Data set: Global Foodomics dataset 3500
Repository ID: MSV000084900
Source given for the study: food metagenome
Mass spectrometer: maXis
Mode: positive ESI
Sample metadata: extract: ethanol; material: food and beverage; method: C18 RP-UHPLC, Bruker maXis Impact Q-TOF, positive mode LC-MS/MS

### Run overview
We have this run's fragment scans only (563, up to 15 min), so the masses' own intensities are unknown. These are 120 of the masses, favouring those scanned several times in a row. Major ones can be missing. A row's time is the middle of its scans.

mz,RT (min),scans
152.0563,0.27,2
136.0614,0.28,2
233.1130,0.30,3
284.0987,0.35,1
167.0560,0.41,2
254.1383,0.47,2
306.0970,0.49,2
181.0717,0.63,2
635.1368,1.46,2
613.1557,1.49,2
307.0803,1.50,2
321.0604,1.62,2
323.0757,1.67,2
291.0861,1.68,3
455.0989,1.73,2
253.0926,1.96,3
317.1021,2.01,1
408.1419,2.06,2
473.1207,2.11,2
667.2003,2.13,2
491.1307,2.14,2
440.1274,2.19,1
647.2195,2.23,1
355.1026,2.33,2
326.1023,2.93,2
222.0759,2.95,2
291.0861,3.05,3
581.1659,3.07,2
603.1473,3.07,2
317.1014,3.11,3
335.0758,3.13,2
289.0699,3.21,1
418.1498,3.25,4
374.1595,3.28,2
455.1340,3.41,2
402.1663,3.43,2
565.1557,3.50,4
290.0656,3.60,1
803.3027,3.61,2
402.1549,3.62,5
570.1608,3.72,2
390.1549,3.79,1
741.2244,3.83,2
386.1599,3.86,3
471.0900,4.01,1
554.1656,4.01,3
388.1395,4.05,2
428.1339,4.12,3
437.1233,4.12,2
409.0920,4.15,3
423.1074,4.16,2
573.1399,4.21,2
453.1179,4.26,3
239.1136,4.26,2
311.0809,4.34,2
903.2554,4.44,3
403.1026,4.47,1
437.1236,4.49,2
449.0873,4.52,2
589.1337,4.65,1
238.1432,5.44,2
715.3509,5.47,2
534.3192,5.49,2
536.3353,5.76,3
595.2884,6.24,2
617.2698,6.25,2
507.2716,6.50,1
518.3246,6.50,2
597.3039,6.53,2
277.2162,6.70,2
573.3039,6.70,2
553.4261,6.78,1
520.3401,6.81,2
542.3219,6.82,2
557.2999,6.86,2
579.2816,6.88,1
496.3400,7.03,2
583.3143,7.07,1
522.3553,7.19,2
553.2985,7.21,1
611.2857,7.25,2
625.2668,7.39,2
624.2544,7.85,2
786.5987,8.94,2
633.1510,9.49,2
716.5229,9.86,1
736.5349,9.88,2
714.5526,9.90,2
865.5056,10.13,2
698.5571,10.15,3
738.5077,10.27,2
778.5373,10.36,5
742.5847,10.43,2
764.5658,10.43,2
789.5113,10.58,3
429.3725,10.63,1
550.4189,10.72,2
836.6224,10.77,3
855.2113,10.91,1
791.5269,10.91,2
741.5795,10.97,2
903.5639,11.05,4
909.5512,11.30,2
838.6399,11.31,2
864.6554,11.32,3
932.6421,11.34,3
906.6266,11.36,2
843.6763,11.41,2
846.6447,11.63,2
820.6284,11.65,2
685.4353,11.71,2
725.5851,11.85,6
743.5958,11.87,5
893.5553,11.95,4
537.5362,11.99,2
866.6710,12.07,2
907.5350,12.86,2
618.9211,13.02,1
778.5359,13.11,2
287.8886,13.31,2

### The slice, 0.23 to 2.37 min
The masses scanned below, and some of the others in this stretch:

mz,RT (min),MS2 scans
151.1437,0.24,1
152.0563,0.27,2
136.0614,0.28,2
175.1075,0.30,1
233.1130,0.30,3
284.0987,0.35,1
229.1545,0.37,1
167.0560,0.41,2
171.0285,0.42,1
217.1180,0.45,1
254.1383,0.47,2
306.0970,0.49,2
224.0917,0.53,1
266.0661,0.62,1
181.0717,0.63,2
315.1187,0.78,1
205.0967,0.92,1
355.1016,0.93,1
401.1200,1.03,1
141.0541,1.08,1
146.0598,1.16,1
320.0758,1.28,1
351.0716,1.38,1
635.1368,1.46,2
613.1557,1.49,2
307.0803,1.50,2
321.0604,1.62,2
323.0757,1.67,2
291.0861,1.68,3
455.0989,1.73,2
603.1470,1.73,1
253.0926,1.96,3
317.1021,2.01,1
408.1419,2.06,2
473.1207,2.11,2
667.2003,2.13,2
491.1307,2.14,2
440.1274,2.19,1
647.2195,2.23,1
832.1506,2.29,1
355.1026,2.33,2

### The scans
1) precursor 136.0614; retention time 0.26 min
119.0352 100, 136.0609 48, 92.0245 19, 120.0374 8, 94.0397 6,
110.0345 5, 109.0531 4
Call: [M+H]+, C5H5N5, Nc1ncnc2[nH]cnc12, Adenine [level 2]. Compound class: Organoheterocyclic compounds > Imidazopyrimidines.
Annotated peaks: 92.0245 = C4H2N3+ (loss of CH4N2); 94.0397 = C4H4N3+ (loss of CH2N2); 119.0352 = C5H3N4+ (loss of NH3); 136.0609 = precursor

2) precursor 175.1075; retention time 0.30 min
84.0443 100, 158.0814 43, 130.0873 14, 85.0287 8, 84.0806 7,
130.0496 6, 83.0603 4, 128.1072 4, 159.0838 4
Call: [M+H]+, C7H14N2O3, CCNC(=O)CCC(N)C(=O)O, Theanine [level 2].
Annotated peaks: 84.0443 = C4H6NO+ (loss of C3H9NO2); 85.0287 = C4H5O2+ (loss of C3H10N2O); 130.0496 = C5H8NO3+ (loss of C2H7N); 158.0814 = C7H12NO3+ (loss of NH3)

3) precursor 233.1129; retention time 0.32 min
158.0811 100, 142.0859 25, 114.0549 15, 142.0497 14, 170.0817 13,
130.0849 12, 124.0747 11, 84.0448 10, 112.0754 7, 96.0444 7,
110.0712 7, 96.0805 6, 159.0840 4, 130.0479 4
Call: C9H17N2O5+; most likely C9H16N2O5 as [M+H]+. No structure assigned. Confidence 0.91. Likely class: Carboxylic acids and derivatives.
Annotated peaks: 84.0448 = C4H6NO+; 96.0444 = C5H6NO+; 96.0805 = C6H10N+; 112.0754 = C6H10NO+; 114.0549 = C5H8NO2+; 124.0747 = C7H10NO+; 142.0497 = C6H8NO3+ (loss of C3H9NO2); 142.0859 = C7H12NO2+ (loss of C2H5NO3); 158.0811 = C7H12NO3+ (loss of C2H5NO2); 170.0817 = C8H12NO3+ (loss of CH5NO2)

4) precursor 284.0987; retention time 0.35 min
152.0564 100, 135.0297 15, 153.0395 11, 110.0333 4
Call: C10H14N5O5+; most likely C10H13N5O5 as [M+H]+. No structure assigned. Confidence 1.00. Likely class: Purine nucleosides.
Candidates for C10H13N5O5 [M+H]+, with the chance of each: Guanosine, Nc1nc2c(ncn2C2OC(CO)C(O)C2O)c(=O)[nH]1, p=0.43; not listed, p=0.57
Annotated peaks: 135.0297 = C5H3N4O+; 152.0564 = C5H6N5O+; 153.0395 = C5H5N4O2+

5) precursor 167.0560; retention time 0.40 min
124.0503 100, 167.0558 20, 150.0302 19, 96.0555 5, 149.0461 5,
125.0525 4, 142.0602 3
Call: C6H7N4O2+; most likely C6H6N4O2 as [M+H]+. No structure assigned. Confidence 1.00.
Candidates for C6H6N4O2 [M+H]+, with the chance of each: 7-methylxanthine, Cn1cnc2nc(O)nc(O)c21, p=0.12; Cn1c(O)nc(O)c2ncnc1-2 (in silico), p=0.05; not listed, p=0.83
Annotated peaks: 96.0555 = C4H6N3+ (loss of C2HNO2); 124.0503 = C5H6N3O+ (loss of HNCO); 149.0461 = C6H5N4O+ (loss of H2O); 150.0302 = C6H4N3O2+ (loss of NH3); 167.0558 = precursor

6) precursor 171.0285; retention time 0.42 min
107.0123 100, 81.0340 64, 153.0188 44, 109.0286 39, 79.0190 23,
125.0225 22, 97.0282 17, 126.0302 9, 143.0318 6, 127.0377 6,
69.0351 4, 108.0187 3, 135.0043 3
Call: [M+H]+ of C7H6O5. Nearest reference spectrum Gallic acid, O=C(O)c1cc(O)c(O)c(O)c1; the fit is partial, so an isomer is as likely. Compound class: Benzenoids > Benzene and substituted derivatives.
Annotated peaks: 81.0340 = C5H5O+ (loss of C2H2O4); 97.0282 = C5H5O2+ (loss of C2H2O3); 109.0286 = C6H5O2+ (loss of CH2O3); 125.0225 = C6H5O3+ (loss of CH2O2); 153.0188 = C7H5O4+ (loss of H2O)

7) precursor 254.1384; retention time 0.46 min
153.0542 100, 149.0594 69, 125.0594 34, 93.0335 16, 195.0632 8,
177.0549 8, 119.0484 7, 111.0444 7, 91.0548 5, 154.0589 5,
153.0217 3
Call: Composition C13H20NO4+; not identified further. Confidence 0.99.
Annotated peaks: 91.0548 = C7H7+; 93.0335 = C6H5O+; 111.0444 = C6H7O2+; 119.0484 = C8H7O+; 125.0594 = C7H9O2+; 149.0594 = C9H9O2+; 153.0542 = C8H9O3+; 177.0549 = C10H9O3+

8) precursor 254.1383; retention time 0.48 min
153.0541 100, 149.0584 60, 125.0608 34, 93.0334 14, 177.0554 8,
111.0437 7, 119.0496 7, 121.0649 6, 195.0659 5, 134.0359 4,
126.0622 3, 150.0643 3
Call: Composition C13H20NO4+; not identified further. Confidence 0.99.
Annotated peaks: 93.0334 = C6H5O+; 111.0437 = C6H7O2+; 119.0496 = C8H7O+; 121.0649 = C8H9O+; 153.0541 = C8H9O3+; 177.0554 = C10H9O3+; 195.0659 = C10H11O4+ (loss of C3H9N)

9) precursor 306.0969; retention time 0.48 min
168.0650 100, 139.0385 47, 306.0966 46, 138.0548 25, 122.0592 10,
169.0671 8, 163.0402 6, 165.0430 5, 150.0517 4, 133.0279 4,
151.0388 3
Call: C15H16NO6+; most likely C15H15NO6 as [M+H]+. No structure assigned. Confidence 0.96.
Candidates for C15H15NO6 [M+H]+, with the chance of each: Nc1c(O)cc(C2Oc3cc(O)cc(O)c3CC2O)cc1O, p=0.15; Nc1cc(C2Oc3cc(O)cc(O)c3CC2O)cc(O)c1O (in silico), p=0.04; not listed, p=0.81
Annotated peaks: 122.0592 = C7H8NO+; 133.0279 = C8H5O2+; 138.0548 = C7H8NO2+; 139.0385 = C7H7O3+; 168.0650 = C8H10NO3+; 306.0966 = precursor

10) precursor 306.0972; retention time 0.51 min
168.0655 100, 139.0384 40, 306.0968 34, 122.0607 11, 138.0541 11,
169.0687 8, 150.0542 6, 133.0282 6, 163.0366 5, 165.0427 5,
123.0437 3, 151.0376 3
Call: C15H16NO6+; most likely C15H15NO6 as [M+H]+. No structure assigned. Confidence 0.95.
Candidates for C15H15NO6 [M+H]+, with the chance of each: Nc1c(O)cc(C2Oc3cc(O)cc(O)c3CC2O)cc1O, p=0.15; Nc1cc(C2Oc3cc(O)cc(O)c3CC2O)cc(O)c1O (in silico), p=0.04; not listed, p=0.81
Annotated peaks: 122.0607 = C7H8NO+; 133.0282 = C8H5O2+; 138.0541 = C7H8NO2+; 139.0384 = C7H7O3+; 150.0542 = C8H8NO2+; 168.0655 = C8H10NO3+; 306.0968 = precursor

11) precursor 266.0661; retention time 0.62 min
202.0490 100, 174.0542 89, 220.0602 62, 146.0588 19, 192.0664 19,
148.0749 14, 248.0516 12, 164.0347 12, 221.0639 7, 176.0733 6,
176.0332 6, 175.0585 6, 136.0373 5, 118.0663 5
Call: C12H12NO6+; most likely C12H11NO6 as [M+H]+. No structure assigned. Confidence 0.80.
Annotated peaks: 148.0749 = C9H10NO+; 164.0347 = C8H6NO3+; 174.0542 = C10H8NO2+ (loss of C2H4O4); 176.0332 = C9H6NO3+ (loss of C3H6O3); 192.0664 = C10H10NO3+ (loss of C2H2O3); 202.0490 = C11H8NO3+ (loss of CH2O2 + H2O); 220.0602 = C11H10NO4+ (loss of CH2O2)

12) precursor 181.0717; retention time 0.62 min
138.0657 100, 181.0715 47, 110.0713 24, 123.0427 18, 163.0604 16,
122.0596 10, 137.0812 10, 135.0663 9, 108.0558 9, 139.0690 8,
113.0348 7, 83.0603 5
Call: Level 2: Theobromine | C7H8N4O2 | [M+H]+ | Cn1cnc2c1c(=O)[nH]c(=O)n2C. (Organoheterocyclic compounds > Imidazopyrimidines).
Annotated peaks: 83.0603 = C4H7N2+ (loss of C3H2N2O2); 108.0558 = C5H6N3+ (loss of C2H3NO2); 110.0713 = C5H8N3+ (loss of C2HNO2); 113.0348 = C4H5N2O2+ (loss of C3H4N2); 123.0427 = C5H5N3O+•; 135.0663 = C6H7N4+ (loss of CH2O2); 137.0812 = C6H9N4+ (loss of CO2); 138.0657 = C6H8N3O+ (loss of HNCO); 163.0604 = C7H7N4O+ (loss of H2O); 181.0715 = precursor

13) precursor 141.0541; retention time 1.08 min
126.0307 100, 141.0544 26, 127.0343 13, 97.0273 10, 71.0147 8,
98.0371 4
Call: C7H9O3+; most likely C7H8O3 as [M+H]+. No structure assigned. Confidence 0.99. Likely class: Pyrans.
Candidates for C7H8O3 [M+H]+, with the chance of each: Ethyl maltol, CCc1occc(=O)c1O, p=0.24; 3-Methoxy-2-methyl-4H-pyran-4-one, COc1c(C)occc1=O, p=0.14; 3-ethyl-5-hydroxypyran-4-one, CCc1cocc(O)c1=O, p=0.10; not listed, p=0.52
Annotated peaks: 97.0273 = C5H5O2+ (loss of C2H4O); 126.0307 = C6H6O3+•; 141.0544 = precursor

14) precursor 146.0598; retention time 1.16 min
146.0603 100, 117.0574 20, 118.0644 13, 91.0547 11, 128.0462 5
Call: Composition C9H8NO+; not identified further. Confidence 1.00.
Annotated peaks: 91.0547 = C7H7+ (loss of C2HNO); 117.0574 = C8H7N+•; 118.0644 = C8H8N+ (loss of CO); 146.0603 = precursor

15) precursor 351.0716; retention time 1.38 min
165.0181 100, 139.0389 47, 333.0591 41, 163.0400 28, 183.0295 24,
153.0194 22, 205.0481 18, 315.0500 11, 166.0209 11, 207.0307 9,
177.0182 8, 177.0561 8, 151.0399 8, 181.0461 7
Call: Composition C16H15O9+; not identified further. Confidence 0.98.
Candidates for C16H14O9 [M+H]+, with the chance of each: O=C(O)c1c(O)cc2c(c1O)CC(O)C(c1cc(O)c(O)c(O)c1)O2, p=0.13; not listed, p=0.87
Annotated peaks: 139.0389 = C7H7O3+; 165.0181 = C8H5O4+; 177.0182 = C9H5O4+; 183.0295 = C8H7O5+; 205.0481 = C11H9O4+; 315.0500 = C16H11O7+ (loss of 2 H2O); 333.0591 = C16H13O8+ (loss of H2O)

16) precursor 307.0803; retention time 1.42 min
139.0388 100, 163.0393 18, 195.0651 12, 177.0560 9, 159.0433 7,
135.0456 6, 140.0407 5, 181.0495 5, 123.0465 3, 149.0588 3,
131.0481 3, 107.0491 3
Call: Level 2: Epigallocatechin | C15H14O7 | [M+H]+ | Oc1cc(O)c2c(c1)OC(c1cc(O)c(O)c(O)c1)C(O)C2. Class: Phenylpropanoids and polyketides / Flavonoids.
Annotated peaks: 139.0388 = C7H7O3+; 149.0588 = C9H9O2+; 159.0433 = C10H7O2+; 163.0393 = C9H7O3+; 181.0495 = C9H9O4+; 195.0651 = C10H11O4+

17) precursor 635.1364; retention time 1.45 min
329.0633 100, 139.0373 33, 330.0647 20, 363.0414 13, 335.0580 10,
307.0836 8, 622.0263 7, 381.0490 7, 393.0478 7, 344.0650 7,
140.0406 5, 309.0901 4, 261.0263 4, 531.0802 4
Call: Elutes with scan 16, and together they fit one molecule, C15H14O7, as [M+H]+ there and [2M+Na]+ here. The ion is then C30H28NaO14+.
Annotated peaks: 139.0373 = C5H8NaO3+; 309.0901 = C22H13O2+; 335.0580 = C10H16NaO11+

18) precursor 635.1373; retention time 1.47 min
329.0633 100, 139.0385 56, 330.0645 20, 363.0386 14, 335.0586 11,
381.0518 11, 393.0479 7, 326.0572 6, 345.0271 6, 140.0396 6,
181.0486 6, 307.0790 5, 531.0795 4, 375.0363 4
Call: Elutes with scan 16, and the two masses fit one molecule, C15H14O7, as [M+H]+ there and [2M+Na]+ here. That would make the ion C30H28NaO14+.
Annotated peaks: 139.0385 = C7H7O3+; 181.0486 = C9H9O4+

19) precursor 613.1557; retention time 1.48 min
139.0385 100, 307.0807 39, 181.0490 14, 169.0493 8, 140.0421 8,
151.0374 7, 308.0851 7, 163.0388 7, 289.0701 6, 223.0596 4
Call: Comes out with scan 16, and the two masses fit one molecule, C15H14O7, as [M+H]+ there and [2M+H]+ here. So this ion is probably C30H29O14+.
Annotated peaks: 139.0385 = C7H7O3+; 163.0388 = C9H7O3+; 169.0493 = C8H9O4+; 181.0490 = C9H9O4+; 223.0596 = C11H11O5+; 289.0701 = C15H13O6+; 307.0807 = C15H15O7+

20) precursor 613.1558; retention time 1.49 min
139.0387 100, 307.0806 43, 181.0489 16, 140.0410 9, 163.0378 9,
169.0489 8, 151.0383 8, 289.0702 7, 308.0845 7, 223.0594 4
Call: Appears at about the same time as scan 16, and together they fit one molecule, C15H14O7, as [M+H]+ there and [2M+H]+ here. That would make the ion C30H29O14+.
Annotated peaks: 139.0387 = C7H7O3+; 151.0383 = C8H7O3+; 163.0378 = C9H7O3+; 169.0489 = C8H9O4+; 181.0489 = C9H9O4+; 223.0594 = C11H11O5+; 289.0702 = C15H13O6+; 307.0806 = C15H15O7+

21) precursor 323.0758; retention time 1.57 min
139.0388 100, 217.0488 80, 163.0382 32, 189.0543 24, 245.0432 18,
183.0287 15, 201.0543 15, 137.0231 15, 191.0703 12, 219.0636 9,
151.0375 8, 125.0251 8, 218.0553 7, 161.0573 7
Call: C15H15O8+; most likely C15H14O8 as [M+H]+. No structure assigned. Confidence 0.99.
Candidates for C15H14O8 [M+H]+, with the chance of each: O=C(O)CC1OC(=O)C=C1C1Oc2cc(O)cc(O)c2CC1O, p=0.24; O=C1C=C(C2Oc3cc(O)cc(O)c3CC2O)CC(C(=O)O)O1, p=0.11; O=C(O)CC12OC(=O)CC1OC1Cc3c(O)cc(O)cc3OC12, p=0.08; Leucodelphinidin, Oc1cc(O)c2c(c1)OC(c1cc(O)c(O)c(O)c1)C(O)C2O, p=0.06; Oc1cc(O)c(C2Oc3cc(O)cc(O)c3C(O)C2O)c(O)c1, p=0.04; not listed, p=0.47
Annotated peaks: 137.0231 = C7H5O3+; 139.0388 = C7H7O3+; 163.0382 = C9H7O3+; 183.0287 = C8H7O5+; 189.0543 = C11H9O3+; 191.0703 = C11H11O3+; 201.0543 = C12H9O3+; 217.0488 = C12H9O4+; 219.0636 = C12H11O4+; 245.0432 = C13H9O5+ (loss of C2H6O3)

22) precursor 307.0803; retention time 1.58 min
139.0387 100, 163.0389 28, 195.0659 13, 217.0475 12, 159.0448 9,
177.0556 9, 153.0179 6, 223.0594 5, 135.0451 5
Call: [M+H]+, C15H14O7, Oc1cc(O)c2c(c1)OC(c1cc(O)c(O)c(O)c1)C(O)C2, Epigallocatechin [level 2].
Annotated peaks: 139.0387 = C7H7O3+; 163.0389 = C9H7O3+; 195.0659 = C10H11O4+; 223.0594 = C11H11O5+ (loss of C4H4O2)

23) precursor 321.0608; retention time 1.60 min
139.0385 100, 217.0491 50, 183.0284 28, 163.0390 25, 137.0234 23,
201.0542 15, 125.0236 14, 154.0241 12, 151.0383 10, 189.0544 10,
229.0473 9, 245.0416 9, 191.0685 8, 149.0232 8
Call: C15H13O8+; most likely C15H12O8 as [M+H]+. No structure assigned. Confidence 0.76.
Annotated peaks: 125.0236 = C6H5O3+; 137.0234 = C7H5O3+; 139.0385 = C7H7O3+; 149.0232 = C8H5O3+; 151.0383 = C8H7O3+; 163.0390 = C9H7O3+; 183.0284 = C8H7O5+; 189.0544 = C11H9O3+; 201.0542 = C12H9O3+; 217.0491 = C12H9O4+

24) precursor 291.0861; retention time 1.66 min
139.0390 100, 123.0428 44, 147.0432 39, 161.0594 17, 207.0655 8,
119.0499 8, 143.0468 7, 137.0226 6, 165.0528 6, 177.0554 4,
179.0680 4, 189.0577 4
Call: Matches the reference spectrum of epicatechin. Formula C15H14O6, ion [M+H]+, structure Oc1cc(O)c2c(c1)OC(c1ccc(O)c(O)c1)C(O)C2. Ambiguous: 3`,4,4`,5,7-Pentahydroxyflavan (Oc1cc(O)c2c(c1)OC(c1ccc(O)c(O)c1)CC2O) fits too.
Annotated peaks: 119.0499 = C8H7O+; 137.0226 = C7H5O3+; 139.0390 = C7H7O3+; 147.0432 = C9H7O2+; 161.0594 = C10H9O2+; 177.0554 = C10H9O3+; 207.0655 = C11H11O4+ (loss of C4H4O2)

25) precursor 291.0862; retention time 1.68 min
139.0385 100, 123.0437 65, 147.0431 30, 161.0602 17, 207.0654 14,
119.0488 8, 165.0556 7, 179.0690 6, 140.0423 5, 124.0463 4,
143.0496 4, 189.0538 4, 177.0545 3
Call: Neutral formula C15H14O6 ([M+H]+); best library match epicatechin, SMILES c1(O)cc(C2Oc3cc(O)cc(O)c3CC2O)ccc1O. Could also be 3`,4,4`,5,7-Pentahydroxyflavan (Oc1cc(O)c2c(c1)OC(c1ccc(O)c(O)c1)CC2O).
Annotated peaks: 119.0488 = C8H7O+; 123.0437 = C7H7O2+; 139.0385 = C7H7O3+; 143.0496 = C10H7O+; 147.0431 = C9H7O2+; 161.0602 = C10H9O2+; 177.0545 = C10H9O3+; 179.0690 = C10H11O3+; 189.0538 = C11H9O3+; 207.0654 = C11H11O4+ (loss of C4H4O2)

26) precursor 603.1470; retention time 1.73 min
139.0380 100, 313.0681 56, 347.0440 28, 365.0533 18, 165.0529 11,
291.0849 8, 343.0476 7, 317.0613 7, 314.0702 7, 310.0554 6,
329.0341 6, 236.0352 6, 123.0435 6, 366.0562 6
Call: Appears at about the same time as scan 24, and the two masses fit one molecule, C15H14O6, as [M+H]+ there and [2M+Na]+ here. So this ion is probably C30H28NaO12+.
Annotated peaks: 123.0435 = C7H7O2+; 139.0380 = C7H7O3+; 165.0529 = C7H10NaO3+; 313.0681 = C15H14NaO6+; 317.0613 = C14H14NaO7+

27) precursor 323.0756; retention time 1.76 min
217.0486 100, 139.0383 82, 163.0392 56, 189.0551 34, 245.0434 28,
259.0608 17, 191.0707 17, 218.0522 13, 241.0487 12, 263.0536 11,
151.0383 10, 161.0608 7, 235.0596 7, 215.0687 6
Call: C15H15O8+; most likely C15H14O8 as [M+H]+. No structure assigned. Confidence 0.94. Likely class: Benzopyrans.
Candidates for C15H14O8 [M+H]+, with the chance of each: O=C(O)CC1OC(=O)C=C1C1Oc2cc(O)cc(O)c2CC1O, p=0.20; O=C(O)CC12OC(=O)CC1OC1Cc3c(O)cc(O)cc3OC12, p=0.10; O=C1C=C(C2Oc3cc(O)cc(O)c3CC2O)CC(C(=O)O)O1, p=0.04; not listed, p=0.66
Annotated peaks: 139.0383 = C7H7O3+; 151.0383 = C8H7O3+; 163.0392 = C9H7O3+; 189.0551 = C11H9O3+; 191.0707 = C11H11O3+; 215.0687 = C13H11O3+; 217.0486 = C12H9O4+; 235.0596 = C12H11O5+ (loss of C3H4O3); 241.0487 = C14H9O4+; 245.0434 = C13H9O5+ (loss of C2H6O3); 259.0608 = C14H11O5+ (loss of CH2O2 + H2O); 263.0536 = C13H11O6+ (loss of C2H4O2)

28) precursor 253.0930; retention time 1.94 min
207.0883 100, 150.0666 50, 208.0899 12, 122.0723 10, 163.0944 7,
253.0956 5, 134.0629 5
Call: C10H13N4O4+; most likely C10H12N4O4 as [M+H]+. No structure assigned. Confidence 0.99. Likely class: Imidazopyrimidines.
Candidates for C10H12N4O4 [M+H]+, with the chance of each: 2-(1,3,7-trimethyl-2,6-dioxopurin-8-yl)acetic acid, Cn1c(=O)c2c(nc(CC(=O)O)n2C)n(C)c1=O, p=0.19; CC(C(=O)O)c1nc2c([nH]1)c(=O)n(C)c(=O)n2C (in silico), p=0.10; 2-(1,3,9-trimethyl-2,6-dioxopurin-8-yl)acetic acid, Cn1c(=O)c2nc(CC(=O)O)n(C)c2n(C)c1=O, p=0.04; not listed, p=0.67
Annotated peaks: 150.0666 = C7H8N3O+; 207.0883 = C9H11N4O2+ (loss of CH2O2); 253.0956 = precursor

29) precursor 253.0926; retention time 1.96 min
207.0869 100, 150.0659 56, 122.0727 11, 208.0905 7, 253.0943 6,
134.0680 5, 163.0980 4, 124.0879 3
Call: C10H13N4O4+; most likely C10H12N4O4 as [M+H]+. No structure assigned. Confidence 0.99. Likely class: Imidazopyrimidines.
Candidates for C10H12N4O4 [M+H]+, with the chance of each: 2-(1,3,7-trimethyl-2,6-dioxopurin-8-yl)acetic acid, Cn1c(=O)c2c(nc(CC(=O)O)n2C)n(C)c1=O, p=0.19; CC(C(=O)O)c1nc2c([nH]1)c(=O)n(C)c(=O)n2C (in silico), p=0.10; 2-(1,3,9-trimethyl-2,6-dioxopurin-8-yl)acetic acid, Cn1c(=O)c2nc(CC(=O)O)n(C)c2n(C)c1=O, p=0.04; not listed, p=0.67
Annotated peaks: 122.0727 = C8H10O+•; 150.0659 = C7H8N3O+; 207.0869 = C9H11N4O2+ (loss of CH2O2); 253.0943 = precursor

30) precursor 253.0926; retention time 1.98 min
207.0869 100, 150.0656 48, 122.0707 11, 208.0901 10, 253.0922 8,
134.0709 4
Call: C10H13N4O4+; most likely C10H12N4O4 as [M+H]+. No structure assigned. Confidence 0.99. Likely class: Imidazopyrimidines.
Candidates for C10H12N4O4 [M+H]+, with the chance of each: 2-(1,3,7-trimethyl-2,6-dioxopurin-8-yl)acetic acid, Cn1c(=O)c2c(nc(CC(=O)O)n2C)n(C)c1=O, p=0.19; CC(C(=O)O)c1nc2c([nH]1)c(=O)n(C)c(=O)n2C (in silico), p=0.10; 2-(1,3,9-trimethyl-2,6-dioxopurin-8-yl)acetic acid, Cn1c(=O)c2nc(CC(=O)O)n(C)c2n(C)c1=O, p=0.04; not listed, p=0.67
Annotated peaks: 122.0707 = C6H8N3+; 134.0709 = C7H8N3+; 150.0656 = C7H8N3O+; 207.0869 = C9H11N4O2+ (loss of CH2O2); 253.0922 = precursor

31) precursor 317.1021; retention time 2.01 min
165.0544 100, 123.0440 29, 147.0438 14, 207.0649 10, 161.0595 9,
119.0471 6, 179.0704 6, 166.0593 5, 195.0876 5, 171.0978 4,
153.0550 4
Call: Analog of 3`,4,4`,5,7-Pentahydroxyflavan (Oc1cc(O)c2c(c1)OC(c1ccc(O)c(O)c1)CC2O); mass difference +26.0157, +C2H2. So [M+H]+ of C17H16O6. Suggests C2H2 more (two carbons and a double bond). Treat the relationship as a lead only.
Annotated peaks: 123.0440 = C7H7O2+; 147.0438 = C9H7O2+; 153.0550 = C8H9O3+; 161.0595 = C10H9O2+; 165.0544 = C9H9O3+; 179.0704 = C10H11O3+; 207.0649 = C11H11O4+

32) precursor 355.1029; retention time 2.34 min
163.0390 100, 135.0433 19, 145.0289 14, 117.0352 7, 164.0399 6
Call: Chlorogenic Acid, C16H18O9, [M+H]+, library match (level 2). SMILES O=C(C=Cc1ccc(O)c(O)c1)OC1CC(O)(C(=O)O)CC(O)C1O Could also be Cryptochlorogenic acid (O=C(C=Cc1ccc(O)c(O)c1)OC1C(O)CC(O)(C(=O)O)CC1O).
Annotated peaks: 135.0433 = C8H7O2+; 145.0289 = C9H5O2+; 163.0390 = C9H7O3+

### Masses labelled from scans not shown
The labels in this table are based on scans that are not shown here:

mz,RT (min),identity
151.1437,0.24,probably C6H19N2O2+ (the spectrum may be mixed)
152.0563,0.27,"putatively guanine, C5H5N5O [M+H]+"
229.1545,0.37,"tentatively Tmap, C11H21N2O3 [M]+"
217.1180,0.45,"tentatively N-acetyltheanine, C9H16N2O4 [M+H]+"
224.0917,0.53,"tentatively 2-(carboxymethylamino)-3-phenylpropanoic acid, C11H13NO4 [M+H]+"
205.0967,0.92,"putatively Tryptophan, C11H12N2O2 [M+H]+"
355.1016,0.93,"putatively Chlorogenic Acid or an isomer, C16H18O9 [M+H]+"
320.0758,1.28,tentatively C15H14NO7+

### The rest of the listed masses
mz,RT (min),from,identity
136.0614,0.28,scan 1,"putatively Adenine, C5H5N5 [M+H]+"
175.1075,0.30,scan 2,"putatively Theanine, C7H14N2O3 [M+H]+"
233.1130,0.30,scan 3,probably C9H16N2O5 [M+H]+
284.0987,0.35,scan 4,probably C10H13N5O5 [M+H]+
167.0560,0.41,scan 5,probably C6H6N4O2 [M+H]+
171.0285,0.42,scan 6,"tentatively Gallic acid or an isomer, C7H6O5 [M+H]+"
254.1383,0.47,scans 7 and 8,C13H20NO4+
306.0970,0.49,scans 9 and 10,probably C15H15NO6 [M+H]+
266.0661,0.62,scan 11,probably C12H11NO6 [M+H]+
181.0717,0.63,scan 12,"putatively Theobromine, C7H8N4O2 [M+H]+"
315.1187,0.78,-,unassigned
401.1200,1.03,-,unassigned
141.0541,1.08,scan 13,probably C7H8O3 [M+H]+
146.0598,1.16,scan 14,C9H8NO+
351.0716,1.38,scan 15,C16H15O9+
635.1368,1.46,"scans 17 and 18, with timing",probably [2M+Na]+ of the molecule that gives 307.0803 (putatively Epigallocatechin)
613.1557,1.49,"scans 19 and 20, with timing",probably [2M+H]+ of the molecule that gives 307.0803 (putatively Epigallocatechin)
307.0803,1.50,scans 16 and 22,"putatively Epigallocatechin, C15H14O7 [M+H]+"
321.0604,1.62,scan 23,probably C15H12O8 [M+H]+
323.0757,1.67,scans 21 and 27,probably C15H14O8 [M+H]+
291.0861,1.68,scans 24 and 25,"putatively epicatechin or an isomer, C15H14O6 [M+H]+"
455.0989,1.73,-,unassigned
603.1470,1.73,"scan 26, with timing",probably [2M+Na]+ of the molecule that gives 291.0861 (putatively epicatechin or an isomer)
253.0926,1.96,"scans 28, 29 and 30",probably C10H12N4O4 [M+H]+
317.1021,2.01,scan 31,probably C17H16O6 [M+H]+
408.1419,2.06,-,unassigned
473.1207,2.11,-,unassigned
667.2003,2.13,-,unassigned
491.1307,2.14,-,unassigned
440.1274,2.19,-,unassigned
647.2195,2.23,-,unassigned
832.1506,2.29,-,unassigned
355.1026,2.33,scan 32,"putatively Chlorogenic Acid or an isomer, C16H18O9 [M+H]+"

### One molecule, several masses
- At 1.50 min, 3 masses probably come from one molecule, putatively Epigallocatechin (C15H14O7): 307.0803 [M+H]+, 613.1557 [2M+H]+ and 635.1368 [2M+Na]+.
- At 1.68 min, 2 masses probably come from one molecule, putatively epicatechin or an isomer (C15H14O6): 291.0861 [M+H]+ and 603.1470 [2M+Na]+.